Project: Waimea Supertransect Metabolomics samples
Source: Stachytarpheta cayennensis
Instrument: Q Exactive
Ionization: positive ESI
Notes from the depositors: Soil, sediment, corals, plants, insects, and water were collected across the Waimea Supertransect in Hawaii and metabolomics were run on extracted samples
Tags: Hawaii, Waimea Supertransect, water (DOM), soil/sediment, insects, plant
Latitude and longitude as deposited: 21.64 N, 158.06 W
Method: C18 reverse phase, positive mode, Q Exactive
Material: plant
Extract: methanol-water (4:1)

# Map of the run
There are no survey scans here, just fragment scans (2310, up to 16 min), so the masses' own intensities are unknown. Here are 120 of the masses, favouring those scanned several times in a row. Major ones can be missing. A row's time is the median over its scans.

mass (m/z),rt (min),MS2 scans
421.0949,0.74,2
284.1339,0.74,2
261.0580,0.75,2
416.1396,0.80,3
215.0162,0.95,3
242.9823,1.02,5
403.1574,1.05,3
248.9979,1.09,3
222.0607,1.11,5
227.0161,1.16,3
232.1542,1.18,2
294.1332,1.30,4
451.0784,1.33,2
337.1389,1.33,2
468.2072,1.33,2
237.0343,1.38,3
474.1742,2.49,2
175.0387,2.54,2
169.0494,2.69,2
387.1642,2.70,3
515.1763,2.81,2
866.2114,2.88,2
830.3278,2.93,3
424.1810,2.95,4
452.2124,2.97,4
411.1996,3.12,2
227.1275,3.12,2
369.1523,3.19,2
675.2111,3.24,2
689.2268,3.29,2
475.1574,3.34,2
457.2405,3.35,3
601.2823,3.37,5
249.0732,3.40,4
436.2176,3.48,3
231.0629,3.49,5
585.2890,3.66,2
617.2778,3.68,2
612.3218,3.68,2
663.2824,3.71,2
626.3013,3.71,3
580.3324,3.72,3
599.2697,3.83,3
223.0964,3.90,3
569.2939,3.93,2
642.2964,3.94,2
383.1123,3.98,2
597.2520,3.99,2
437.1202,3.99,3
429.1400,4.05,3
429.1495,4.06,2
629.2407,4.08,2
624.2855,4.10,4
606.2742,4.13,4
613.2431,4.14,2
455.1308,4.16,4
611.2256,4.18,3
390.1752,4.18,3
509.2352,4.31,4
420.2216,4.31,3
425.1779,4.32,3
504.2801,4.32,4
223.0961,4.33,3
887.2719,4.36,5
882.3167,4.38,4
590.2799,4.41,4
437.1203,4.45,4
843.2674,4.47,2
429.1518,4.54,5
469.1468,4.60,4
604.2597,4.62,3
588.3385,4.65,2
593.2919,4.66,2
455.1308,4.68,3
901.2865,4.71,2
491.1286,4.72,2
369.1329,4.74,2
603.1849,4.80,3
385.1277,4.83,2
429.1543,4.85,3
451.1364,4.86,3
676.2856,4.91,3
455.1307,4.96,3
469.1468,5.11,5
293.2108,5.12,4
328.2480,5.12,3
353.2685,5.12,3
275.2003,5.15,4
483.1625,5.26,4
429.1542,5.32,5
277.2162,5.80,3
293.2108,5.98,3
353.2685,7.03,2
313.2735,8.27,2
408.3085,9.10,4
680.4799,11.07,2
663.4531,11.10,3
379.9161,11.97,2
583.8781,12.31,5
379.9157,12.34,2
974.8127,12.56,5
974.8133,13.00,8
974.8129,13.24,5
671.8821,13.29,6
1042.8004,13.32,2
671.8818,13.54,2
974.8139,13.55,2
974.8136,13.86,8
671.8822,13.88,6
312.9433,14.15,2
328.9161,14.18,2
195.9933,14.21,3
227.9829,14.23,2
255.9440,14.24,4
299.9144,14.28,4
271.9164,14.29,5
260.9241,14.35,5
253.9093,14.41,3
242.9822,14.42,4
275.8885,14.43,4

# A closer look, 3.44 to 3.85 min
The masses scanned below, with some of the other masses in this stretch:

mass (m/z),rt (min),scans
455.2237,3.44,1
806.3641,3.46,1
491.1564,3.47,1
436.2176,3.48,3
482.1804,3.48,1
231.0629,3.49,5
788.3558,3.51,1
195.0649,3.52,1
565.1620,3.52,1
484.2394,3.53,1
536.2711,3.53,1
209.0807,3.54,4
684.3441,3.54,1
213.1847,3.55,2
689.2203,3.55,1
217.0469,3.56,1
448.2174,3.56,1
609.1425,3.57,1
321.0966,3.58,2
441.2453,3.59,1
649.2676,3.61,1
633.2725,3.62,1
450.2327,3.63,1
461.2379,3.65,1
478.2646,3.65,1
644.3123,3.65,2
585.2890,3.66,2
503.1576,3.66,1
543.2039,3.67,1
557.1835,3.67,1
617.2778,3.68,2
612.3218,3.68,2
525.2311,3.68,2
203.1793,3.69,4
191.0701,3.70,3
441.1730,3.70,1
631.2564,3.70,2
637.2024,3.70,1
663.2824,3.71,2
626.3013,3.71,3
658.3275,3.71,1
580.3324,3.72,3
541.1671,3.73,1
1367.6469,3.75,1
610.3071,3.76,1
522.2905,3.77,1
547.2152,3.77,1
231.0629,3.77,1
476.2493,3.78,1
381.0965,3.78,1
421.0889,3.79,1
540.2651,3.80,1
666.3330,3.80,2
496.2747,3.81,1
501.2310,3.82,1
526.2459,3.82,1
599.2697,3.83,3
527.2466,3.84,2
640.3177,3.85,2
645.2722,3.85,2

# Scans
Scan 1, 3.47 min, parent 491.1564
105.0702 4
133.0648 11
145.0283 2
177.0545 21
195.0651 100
Best ion formula, uncertain: C24H27O11+. (p = 0.71).
Peak assignments:
- 105.0702 C8H9+
- 133.0648 C9H9O+
- 177.0545 C10H9O3+
- 195.0651 C10H11O4+

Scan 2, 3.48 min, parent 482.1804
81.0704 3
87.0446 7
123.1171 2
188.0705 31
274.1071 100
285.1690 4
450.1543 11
Formula only (level 4): C26H27NO8, [M+H]+.
Peak assignments:
- 87.0446 C4H7O2+
- 188.0705 C11H10NO2+
- 274.1071 C15H16NO4+
- 450.1543 C25H24NO7+

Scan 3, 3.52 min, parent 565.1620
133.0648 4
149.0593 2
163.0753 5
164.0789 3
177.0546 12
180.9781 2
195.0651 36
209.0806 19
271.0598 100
Tentative formulas, best first: C20H29N4O15+ 0.26.

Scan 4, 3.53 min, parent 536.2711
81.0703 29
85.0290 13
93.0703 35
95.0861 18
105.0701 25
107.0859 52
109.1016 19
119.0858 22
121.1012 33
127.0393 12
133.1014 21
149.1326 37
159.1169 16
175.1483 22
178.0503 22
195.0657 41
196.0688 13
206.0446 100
Best ion formula, uncertain: C24H42NO12+. This ion alone may not settle the call. (p = 0.76).
Peak assignments:
- 81.0703 C6H9+
- 85.0290 C4H5O2+
- 93.0703 C7H9+
- 95.0861 C7H11+
- 105.0701 C8H9+
- 107.0859 C8H11+
- 109.1016 C8H13+
- 119.0858 C9H11+
- 121.1012 C9H13+
- 127.0393 C6H7O3+
- 133.1014 C10H13+
- 149.1326 C11H17+
- 159.1169 C12H15+
- 175.1483 C13H19+
- 178.0503 C9H8NO3+
- 195.0657 C10H11O4+
- 206.0446 C10H8NO4+

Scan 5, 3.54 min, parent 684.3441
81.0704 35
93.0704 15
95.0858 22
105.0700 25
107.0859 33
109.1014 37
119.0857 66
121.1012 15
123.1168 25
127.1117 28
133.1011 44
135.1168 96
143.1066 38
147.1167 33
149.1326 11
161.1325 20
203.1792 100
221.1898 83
C30H54NO16+; most likely C30H50O16 as [M+NH4]+. No structure assigned. (p = 0.98).
Peak assignments:
- 81.0704 C6H9+
- 93.0704 C7H9+
- 95.0858 C7H11+
- 105.0700 C8H9+
- 107.0859 C8H11+
- 109.1014 C8H13+
- 119.0857 C9H11+
- 121.1012 C9H13+
- 123.1168 C9H15+
- 127.1117 C8H15O+
- 133.1011 C10H13+
- 135.1168 C10H15+
- 143.1066 C8H15O2+
- 147.1167 C11H15+
- 149.1326 C11H17+
- 161.1325 C12H17+
- 203.1792 C15H23+
- 221.1898 C15H25O+

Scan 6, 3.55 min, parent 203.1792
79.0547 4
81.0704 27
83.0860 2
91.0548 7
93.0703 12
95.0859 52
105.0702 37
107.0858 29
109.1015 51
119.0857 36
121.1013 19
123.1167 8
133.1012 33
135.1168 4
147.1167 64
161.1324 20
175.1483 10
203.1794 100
Ion formula C15H23+; adduct and structure open. (p = 1.00).
Peak assignments:
- 79.0547 C6H7+
- 81.0704 C6H9+
- 91.0548 C7H7+
- 93.0703 C7H9+
- 95.0859 C7H11+
- 105.0702 C8H9+
- 107.0858 C8H11+
- 109.1015 C8H13+
- 119.0857 C9H11+
- 121.1013 C9H13+
- 123.1167 C9H15+
- 133.1012 C10H13+
- 135.1168 C10H15+
- 147.1167 C11H15+
- 161.1324 C12H17+
- 175.1483 C13H19+
- 203.1794 C15H23+ precursor

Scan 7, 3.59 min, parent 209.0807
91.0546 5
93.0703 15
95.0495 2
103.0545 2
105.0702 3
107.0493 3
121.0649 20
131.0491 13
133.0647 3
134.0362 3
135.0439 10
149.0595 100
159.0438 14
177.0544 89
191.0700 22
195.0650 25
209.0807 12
Ion formula C11H13O4+; adduct and structure open. (p = 1.00).
Peak assignments:
- 91.0546 C7H7+
- 93.0703 C7H9+
- 121.0649 C8H9O+
- 131.0491 C9H7O+
- 135.0439 C8H7O2+
- 149.0595 C9H9O2+
- 159.0438 C10H7O2+
- 177.0544 C10H9O3+
- 191.0700 C11H11O3+
- 195.0650 C10H11O4+
- 209.0807 C11H13O4+ precursor

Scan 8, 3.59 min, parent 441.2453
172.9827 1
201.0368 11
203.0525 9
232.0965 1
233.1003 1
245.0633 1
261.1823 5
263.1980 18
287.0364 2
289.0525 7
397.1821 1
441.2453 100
C21H38NaO8+; most likely C21H38O8 as [M+Na]+. No structure assigned. (p = 0.96).
Peak assignments:
- 201.0368 C6H10NaO6+
- 203.0525 C6H12NaO6+
- 261.1823 C15H26NaO2+
- 263.1980 C15H28NaO2+
- 441.2453 C21H38NaO8+ precursor

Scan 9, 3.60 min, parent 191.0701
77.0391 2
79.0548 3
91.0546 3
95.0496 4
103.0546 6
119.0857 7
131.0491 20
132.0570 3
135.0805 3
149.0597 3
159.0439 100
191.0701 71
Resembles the [M+H-H2O]+ spectrum of Sinapyl alcohol (COc1cc(C=CCO)cc(OC)c1O, m/z 193.0859); the precursor differs by -H2. (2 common, 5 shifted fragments) That gives C11H11O3+. The formula is firmer than the structure.
Peak assignments:
- 77.0391 C6H5+
- 79.0548 C6H7+
- 91.0546 C7H7+
- 95.0496 C6H7O+
- 103.0546 C8H7+
- 119.0857 C9H11+
- 131.0491 C9H7O+
- 135.0805 C9H11O+
- 149.0597 C9H9O2+
- 159.0439 C10H7O2+
- 191.0701 C11H11O3+ precursor

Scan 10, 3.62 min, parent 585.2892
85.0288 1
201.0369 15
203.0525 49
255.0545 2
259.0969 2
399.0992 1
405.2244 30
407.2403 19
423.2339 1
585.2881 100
C27H46NaO12+; most likely C27H46O12 as [M+Na]+. No structure assigned. (p = 0.99). Likely class: Prenol lipids.
Peak assignments:
- 201.0369 C6H10NaO6+
- 203.0525 C6H12NaO6+
- 259.0969 C15H15O4+
- 405.2244 C21H34NaO6+
- 407.2403 C21H36NaO6+
- 585.2881 C27H46NaO12+ precursor

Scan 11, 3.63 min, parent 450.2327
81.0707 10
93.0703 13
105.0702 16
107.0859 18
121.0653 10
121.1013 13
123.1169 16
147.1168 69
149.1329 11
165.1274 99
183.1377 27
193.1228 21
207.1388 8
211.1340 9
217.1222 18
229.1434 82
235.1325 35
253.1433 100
C20H36NO10+; most likely C20H32O10 as [M+NH4]+. No structure assigned. (p = 0.95).
Peak assignments:
- 81.0707 C6H9+
- 93.0703 C7H9+
- 105.0702 C8H9+
- 107.0859 C8H11+
- 121.0653 C8H9O+
- 121.1013 C9H13+
- 123.1169 C9H15+
- 147.1168 C11H15+
- 149.1329 C11H17+
- 165.1274 C11H17O+
- 183.1377 C11H19O2+
- 193.1228 C12H17O2+
- 207.1388 C13H19O2+
- 211.1340 C12H19O3+
- 217.1222 C14H17O2+
- 229.1434 C12H21O4+
- 235.1325 C14H19O3+
- 253.1433 C14H21O4+

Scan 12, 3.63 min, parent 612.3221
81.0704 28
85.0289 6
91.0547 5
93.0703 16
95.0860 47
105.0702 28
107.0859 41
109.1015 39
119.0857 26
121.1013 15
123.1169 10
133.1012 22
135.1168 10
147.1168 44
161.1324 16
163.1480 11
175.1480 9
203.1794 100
C27H50NO14+; most likely C27H46O14 as [M+NH4]+. No structure assigned. (p = 0.98).
Peak assignments:
- 81.0704 C6H9+
- 85.0289 C4H5O2+
- 91.0547 C7H7+
- 93.0703 C7H9+
- 95.0860 C7H11+
- 105.0702 C8H9+
- 107.0859 C8H11+
- 109.1015 C8H13+
- 119.0857 C9H11+
- 121.1013 C9H13+
- 123.1169 C9H15+
- 133.1012 C10H13+
- 135.1168 C10H15+
- 147.1168 C11H15+
- 161.1324 C12H17+
- 163.1480 C12H19+
- 175.1480 C13H19+
- 203.1794 C15H23+

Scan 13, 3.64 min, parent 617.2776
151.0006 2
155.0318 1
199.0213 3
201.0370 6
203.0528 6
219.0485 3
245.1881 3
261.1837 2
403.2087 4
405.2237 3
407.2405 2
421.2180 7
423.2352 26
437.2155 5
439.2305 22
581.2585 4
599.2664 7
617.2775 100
Comes out with scan 12, and together they fit one molecule, C27H46O14, as [M+NH4]+ there and [M+Na]+ here. So this ion is probably C27H46NaO14+.
Peak assignments:
- 151.0006 C5H4NaO4+
- 155.0318 C5H8NaO4+
- 199.0213 C6H8NaO6+
- 201.0370 C6H10NaO6+
- 203.0528 C6H12NaO6+
- 219.0485 C6H12NaO7+
- 245.1881 C15H26NaO+
- 261.1837 C15H26NaO2+
- 403.2087 C21H32NaO6+
- 407.2405 C21H36NaO6+
- 423.2352 C21H36NaO7+
- 437.2155 C21H34NaO8+
- 439.2305 C21H36NaO8+
- 599.2664 C27H44NaO13+
- 617.2775 C27H46NaO14+ precursor

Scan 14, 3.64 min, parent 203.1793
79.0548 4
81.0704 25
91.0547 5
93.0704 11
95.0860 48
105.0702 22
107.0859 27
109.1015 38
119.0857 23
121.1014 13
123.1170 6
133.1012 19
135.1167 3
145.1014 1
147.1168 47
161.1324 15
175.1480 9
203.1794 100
Ion formula C15H23+; adduct and structure open. (p = 1.00).
Peak assignments:
- 79.0548 C6H7+
- 81.0704 C6H9+
- 91.0547 C7H7+
- 93.0704 C7H9+
- 95.0860 C7H11+
- 105.0702 C8H9+
- 107.0859 C8H11+
- 109.1015 C8H13+
- 119.0857 C9H11+
- 121.1014 C9H13+
- 123.1170 C9H15+
- 133.1012 C10H13+
- 135.1167 C10H15+
- 147.1168 C11H15+
- 161.1324 C12H17+
- 175.1480 C13H19+
- 203.1794 C15H23+ precursor

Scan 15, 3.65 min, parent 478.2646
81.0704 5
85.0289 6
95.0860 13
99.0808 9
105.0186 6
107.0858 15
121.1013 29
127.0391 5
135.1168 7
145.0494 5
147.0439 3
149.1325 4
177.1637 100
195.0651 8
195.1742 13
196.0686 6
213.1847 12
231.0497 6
C22H40NO10+; most likely C22H36O10 as [M+NH4]+. No structure assigned. (p = 0.98).
Peak assignments:
- 81.0704 C6H9+
- 85.0289 C4H5O2+
- 95.0860 C7H11+
- 99.0808 C6H11O+
- 105.0186 C3H5O4+
- 107.0858 C8H11+
- 121.1013 C9H13+
- 127.0391 C6H7O3+
- 135.1168 C10H15+
- 145.0494 C6H9O4+
- 177.1637 C13H21+
- 195.0651 C10H11O4+
- 195.1742 C13H23O+
- 213.1847 C13H25O2+
- 231.0497 C9H11O7+

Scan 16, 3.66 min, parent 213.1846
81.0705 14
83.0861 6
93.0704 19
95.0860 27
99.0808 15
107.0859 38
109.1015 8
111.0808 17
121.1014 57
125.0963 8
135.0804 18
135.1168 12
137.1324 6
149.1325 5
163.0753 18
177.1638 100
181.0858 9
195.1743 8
C13H25O2+; most likely C13H24O2 as [M+H]+. No structure assigned. (p = 0.83).
Peak assignments:
- 81.0705 C6H9+
- 83.0861 C6H11+
- 93.0704 C7H9+
- 95.0860 C7H11+
- 99.0808 C6H11O+
- 107.0859 C8H11+
- 109.1015 C8H13+
- 111.0808 C7H11O+
- 125.0963 C8H13O+
- 135.1168 C10H15+
- 137.1324 C10H17+
- 149.1325 C11H17+
- 177.1638 C13H21+
- 195.1743 C13H23O+

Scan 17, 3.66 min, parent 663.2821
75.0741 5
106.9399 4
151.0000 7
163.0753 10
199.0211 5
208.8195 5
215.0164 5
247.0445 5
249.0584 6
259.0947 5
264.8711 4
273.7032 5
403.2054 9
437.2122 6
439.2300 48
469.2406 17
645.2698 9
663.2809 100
C35H43ClF3N2O5+ fits the precursor's mass; [M+H]+ of C35H42ClF3N2O5. Structure not assigned.
Peak assignments:
- 163.0753 C10H11O2+
- 215.0164 C6H6F3O5+
- 247.0445 C10H10ClF2N2O+
- 249.0584 C13H11ClFN2+
- 259.0947 C13H14F3O2+
- 437.2122 C27H30FO4+
- 439.2300 C24H33F2O5+
- 645.2698 C35H41ClF3N2O4+
- 663.2809 C35H43ClF3N2O5+ precursor

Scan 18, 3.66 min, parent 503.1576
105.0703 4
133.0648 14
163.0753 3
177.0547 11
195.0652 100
Tentative formulas, best first: C22H31O11S+ 0.88. Assuming C22H31O11S+: fragments: 195.0652 C10H11O4+, 177.0547 C10H9O3+, 133.0648 C9H9O+, 105.0703 C8H9+.

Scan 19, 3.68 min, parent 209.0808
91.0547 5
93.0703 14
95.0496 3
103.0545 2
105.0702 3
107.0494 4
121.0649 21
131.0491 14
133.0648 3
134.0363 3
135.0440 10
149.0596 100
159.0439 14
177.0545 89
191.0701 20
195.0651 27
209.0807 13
Ion formula C11H13O4+; adduct and structure open. (p = 1.00).
Peak assignments:
- 91.0547 C7H7+
- 93.0703 C7H9+
- 121.0649 C8H9O+
- 131.0491 C9H7O+
- 135.0440 C8H7O2+
- 149.0596 C9H9O2+
- 159.0439 C10H7O2+
- 177.0545 C10H9O3+
- 191.0701 C11H11O3+
- 195.0651 C10H11O4+
- 209.0807 C11H13O4+ precursor

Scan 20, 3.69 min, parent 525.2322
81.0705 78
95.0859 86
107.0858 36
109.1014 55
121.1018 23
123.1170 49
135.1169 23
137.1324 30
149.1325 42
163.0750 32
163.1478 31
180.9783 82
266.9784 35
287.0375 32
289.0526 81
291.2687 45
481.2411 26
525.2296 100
C24H38NaO11+; most likely C24H38O11 as [M+Na]+. No structure assigned. (p = 0.91).
Peak assignments:
- 81.0705 C6H9+
- 95.0859 C7H11+
- 107.0858 C8H11+
- 109.1014 C8H13+
- 121.1018 C9H13+
- 123.1170 C9H15+
- 135.1169 C10H15+
- 137.1324 C10H17+
- 149.1325 C11H17+
- 163.0750 C10H11O2+
- 163.1478 C12H19+
- 287.0375 C9H12NaO9+
- 289.0526 C9H14NaO9+
- 291.2687 C20H35O+
- 481.2411 C23H38NaO9+
- 525.2296 C24H38NaO11+ precursor

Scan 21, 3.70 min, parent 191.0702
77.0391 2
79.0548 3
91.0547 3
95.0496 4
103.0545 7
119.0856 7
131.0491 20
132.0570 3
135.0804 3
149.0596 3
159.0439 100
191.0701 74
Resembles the [M+H-H2O]+ spectrum of Sinapyl alcohol (COc1cc(C=CCO)cc(OC)c1O, m/z 193.0859); the precursor differs by -H2. (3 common, 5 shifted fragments) That gives C11H11O3+. The link is tentative.
Peak assignments:
- 77.0391 C6H5+
- 79.0548 C6H7+
- 91.0547 C7H7+
- 95.0496 C6H7O+
- 103.0545 C8H7+
- 119.0856 C9H11+
- 131.0491 C9H7O+
- 135.0804 C9H11O+
- 149.0596 C9H9O2+
- 159.0439 C10H7O2+
- 191.0701 C11H11O3+ precursor

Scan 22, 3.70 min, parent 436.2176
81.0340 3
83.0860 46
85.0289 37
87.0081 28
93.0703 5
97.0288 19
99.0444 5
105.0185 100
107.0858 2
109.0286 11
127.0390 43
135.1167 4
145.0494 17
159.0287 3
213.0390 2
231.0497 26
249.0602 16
C19H34NO10+; most likely C19H30O10 as [M+NH4]+. No structure assigned. (p = 1.00).
Peak assignments:
- 83.0860 C6H11+
- 85.0289 C4H5O2+
- 87.0081 C3H3O3+
- 93.0703 C7H9+
- 97.0288 C5H5O2+
- 99.0444 C5H7O2+
- 105.0185 C3H5O4+
- 109.0286 C6H5O2+
- 127.0390 C6H7O3+
- 135.1167 C10H15+
- 145.0494 C6H9O4+
- 231.0497 C9H11O7+
- 249.0602 C9H13O8+
Possible structures for C19H30O10 [M+NH4]+ (probability):
- CC(C)C1=C(OC2OC(COC(=O)CC(=O)O)C(O)C(O)C2O)CC(C)(O)CC1 (15%)
- CC(C)C1=CC(OC2OC(COC(=O)CC(=O)O)C(O)C(O)C2O)C(C)(O)CC1 (15%)
- something else (70%)

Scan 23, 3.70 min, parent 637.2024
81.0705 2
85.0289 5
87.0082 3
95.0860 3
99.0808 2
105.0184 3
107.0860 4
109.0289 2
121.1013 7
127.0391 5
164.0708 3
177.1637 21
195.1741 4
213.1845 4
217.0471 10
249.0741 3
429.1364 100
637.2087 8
By mass alone: 127.0391 C6H7O3+, 121.1013 C9H13+.

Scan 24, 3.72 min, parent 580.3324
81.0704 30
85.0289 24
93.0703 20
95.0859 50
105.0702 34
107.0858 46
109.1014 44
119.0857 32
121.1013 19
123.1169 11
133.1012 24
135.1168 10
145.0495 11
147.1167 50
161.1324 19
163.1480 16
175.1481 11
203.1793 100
Comes out with scan 10, and the two masses fit one molecule, C27H46O12, as [M+Na]+ there and [M+NH4]+ here. So this ion is probably C27H50NO12+.
Peak assignments:
- 81.0704 C6H9+
- 85.0289 C4H5O2+
- 93.0703 C7H9+
- 95.0859 C7H11+
- 105.0702 C8H9+
- 107.0858 C8H11+
- 109.1014 C8H13+
- 119.0857 C9H11+
- 121.1013 C9H13+
- 123.1169 C9H15+
- 133.1012 C10H13+
- 135.1168 C10H15+
- 145.0495 C6H9O4+
- 147.1167 C11H15+
- 161.1324 C12H17+
- 163.1480 C12H19+
- 175.1481 C13H19+
- 203.1793 C15H23+

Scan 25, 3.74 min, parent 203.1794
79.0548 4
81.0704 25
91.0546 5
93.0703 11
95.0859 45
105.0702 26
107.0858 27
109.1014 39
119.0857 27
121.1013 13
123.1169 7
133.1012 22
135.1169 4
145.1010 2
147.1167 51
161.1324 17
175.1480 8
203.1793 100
Ion formula C15H23+; adduct and structure open. (p = 1.00).
Peak assignments:
- 79.0548 C6H7+
- 81.0704 C6H9+
- 91.0546 C7H7+
- 93.0703 C7H9+
- 95.0859 C7H11+
- 105.0702 C8H9+
- 107.0858 C8H11+
- 109.1014 C8H13+
- 119.0857 C9H11+
- 121.1013 C9H13+
- 123.1169 C9H15+
- 133.1012 C10H13+
- 135.1169 C10H15+
- 145.1010 C11H13+
- 147.1167 C11H15+
- 161.1324 C12H17+
- 175.1480 C13H19+
- 203.1793 C15H23+ precursor

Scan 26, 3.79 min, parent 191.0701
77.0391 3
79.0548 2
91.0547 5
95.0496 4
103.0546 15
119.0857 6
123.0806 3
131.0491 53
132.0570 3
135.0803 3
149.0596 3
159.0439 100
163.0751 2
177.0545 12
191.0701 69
Ion formula C11H11O3+; adduct and structure open. (p = 1.00).
Peak assignments:
- 91.0547 C7H7+
- 95.0496 C6H7O+
- 103.0546 C8H7+
- 119.0857 C9H11+
- 131.0491 C9H7O+
- 159.0439 C10H7O2+
- 177.0545 C10H9O3+
- 191.0701 C11H11O3+ precursor

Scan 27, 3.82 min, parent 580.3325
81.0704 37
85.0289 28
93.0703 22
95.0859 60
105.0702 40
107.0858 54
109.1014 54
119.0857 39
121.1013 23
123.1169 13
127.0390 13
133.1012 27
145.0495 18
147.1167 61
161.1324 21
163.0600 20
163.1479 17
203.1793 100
This mass peaks at the same time as that of scan 10, and the two masses fit one molecule, C27H46O12, as [M+Na]+ there and [M+NH4]+ here. That would make the ion C27H50NO12+.
Peak assignments:
- 81.0704 C6H9+
- 85.0289 C4H5O2+
- 93.0703 C7H9+
- 95.0859 C7H11+
- 105.0702 C8H9+
- 107.0858 C8H11+
- 109.1014 C8H13+
- 119.0857 C9H11+
- 121.1013 C9H13+
- 123.1169 C9H15+
- 127.0390 C6H7O3+
- 133.1012 C10H13+
- 145.0495 C6H9O4+
- 147.1167 C11H15+
- 161.1324 C12H17+
- 163.0600 C6H11O5+
- 163.1479 C12H19+
- 203.1793 C15H23+

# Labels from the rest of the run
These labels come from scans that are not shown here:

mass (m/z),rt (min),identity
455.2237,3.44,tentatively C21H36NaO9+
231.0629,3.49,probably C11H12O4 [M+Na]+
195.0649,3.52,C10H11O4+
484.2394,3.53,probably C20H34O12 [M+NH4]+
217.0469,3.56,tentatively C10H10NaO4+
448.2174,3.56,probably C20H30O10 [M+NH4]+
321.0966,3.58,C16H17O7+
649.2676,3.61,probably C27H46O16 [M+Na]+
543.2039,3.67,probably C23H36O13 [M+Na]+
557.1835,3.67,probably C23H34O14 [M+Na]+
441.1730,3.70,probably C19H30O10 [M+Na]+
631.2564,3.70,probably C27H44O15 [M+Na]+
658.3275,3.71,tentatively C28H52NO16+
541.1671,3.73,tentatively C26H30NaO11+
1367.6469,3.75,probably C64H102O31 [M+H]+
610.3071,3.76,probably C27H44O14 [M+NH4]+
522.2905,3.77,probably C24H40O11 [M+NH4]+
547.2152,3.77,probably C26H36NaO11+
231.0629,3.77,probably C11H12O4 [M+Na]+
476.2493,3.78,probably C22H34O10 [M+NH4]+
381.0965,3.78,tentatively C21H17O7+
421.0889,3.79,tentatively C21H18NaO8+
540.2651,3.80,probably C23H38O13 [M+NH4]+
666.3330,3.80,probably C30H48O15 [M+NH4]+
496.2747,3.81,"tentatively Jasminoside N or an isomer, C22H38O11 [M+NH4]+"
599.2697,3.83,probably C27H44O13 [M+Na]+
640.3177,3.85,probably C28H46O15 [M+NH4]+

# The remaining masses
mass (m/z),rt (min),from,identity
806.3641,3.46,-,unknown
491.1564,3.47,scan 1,tentatively C24H27O11+
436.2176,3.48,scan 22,probably C19H30O10 [M+NH4]+
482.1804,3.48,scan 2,probably C26H27NO8 [M+H]+
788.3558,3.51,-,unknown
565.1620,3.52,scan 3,unknown
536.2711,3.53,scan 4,tentatively C24H42NO12+
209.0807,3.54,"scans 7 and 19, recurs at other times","C11H13O4+ (perhaps background, or a peak's tail)"
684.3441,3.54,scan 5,probably C30H50O16 [M+NH4]+
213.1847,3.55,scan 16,probably C13H24O2 [M+H]+
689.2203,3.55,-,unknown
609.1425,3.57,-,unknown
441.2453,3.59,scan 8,probably C21H38O8 [M+Na]+
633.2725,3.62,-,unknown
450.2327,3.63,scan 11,probably C20H32O10 [M+NH4]+
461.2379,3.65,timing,probably [M+H]+ of the molecule that gives 478.2646 (C22H36O10)
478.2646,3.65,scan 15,probably C22H36O10 [M+NH4]+
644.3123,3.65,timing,probably [M+NH4]+ of the molecule that gives 649.2676 (C27H46O16)
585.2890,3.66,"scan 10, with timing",probably [M+Na]+ of the molecule that gives 580.3324 (C27H46O12)
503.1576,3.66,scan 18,unknown
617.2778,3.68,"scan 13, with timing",probably [M+Na]+ of the molecule that gives 612.3218 (C27H46O14)
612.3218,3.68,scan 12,probably C27H46O14 [M+NH4]+
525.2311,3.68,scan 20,probably C24H38O11 [M+Na]+
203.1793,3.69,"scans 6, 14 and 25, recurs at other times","C15H23+ (perhaps background, or a peak's tail)"
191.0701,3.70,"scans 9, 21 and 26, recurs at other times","C11H11O3+ (perhaps background, or a peak's tail)"
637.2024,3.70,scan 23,unknown
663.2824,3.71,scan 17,probably C35H42ClF3N2O5 [M+H]+
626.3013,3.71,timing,probably [M+NH4]+ of the molecule that gives 631.2564 (C27H44O15)
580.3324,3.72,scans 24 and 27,probably C27H46O12 [M+NH4]+
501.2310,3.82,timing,probably [M+Na]+ of the molecule that gives 496.2747 (tentatively Jasminoside N or an isomer)
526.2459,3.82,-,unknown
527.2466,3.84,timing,probably [M+Na]+ of the molecule that gives 522.2905 (C24H40O11)
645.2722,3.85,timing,probably [M+Na]+ of the molecule that gives 640.3177 (C28H46O15)

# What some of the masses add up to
- At 3.61 min, 2 masses probably come from one molecule, C27H46O16: 649.2676 [M+Na]+ and 644.3123 [M+NH4]+.
- At 3.65 min, 2 masses probably come from one molecule, C22H36O10: 478.2646 [M+NH4]+ and 461.2379 [M+H]+.
- At 3.68 min, 2 masses probably come from one molecule, C27H46O14: 612.3218 [M+NH4]+ and 617.2778 [M+Na]+.
- At 3.70 min, 2 masses probably come from one molecule, C27H44O15: 631.2564 [M+Na]+ and 626.3013 [M+NH4]+.
- At 3.72 min, 2 masses probably come from one molecule, C27H46O12: 580.3324 [M+NH4]+ and 585.2890 [M+Na]+.
- At 3.77 min, 2 masses probably come from one molecule, C24H40O11: 522.2905 [M+NH4]+ and 527.2466 [M+Na]+.
- At 3.81 min, 2 masses probably come from one molecule, tentatively Jasminoside N or an isomer (C22H38O11): 496.2747 [M+NH4]+ and 501.2310 [M+Na]+.
- At 3.85 min, 2 masses probably come from one molecule, C28H46O15: 640.3177 [M+NH4]+ and 645.2722 [M+Na]+.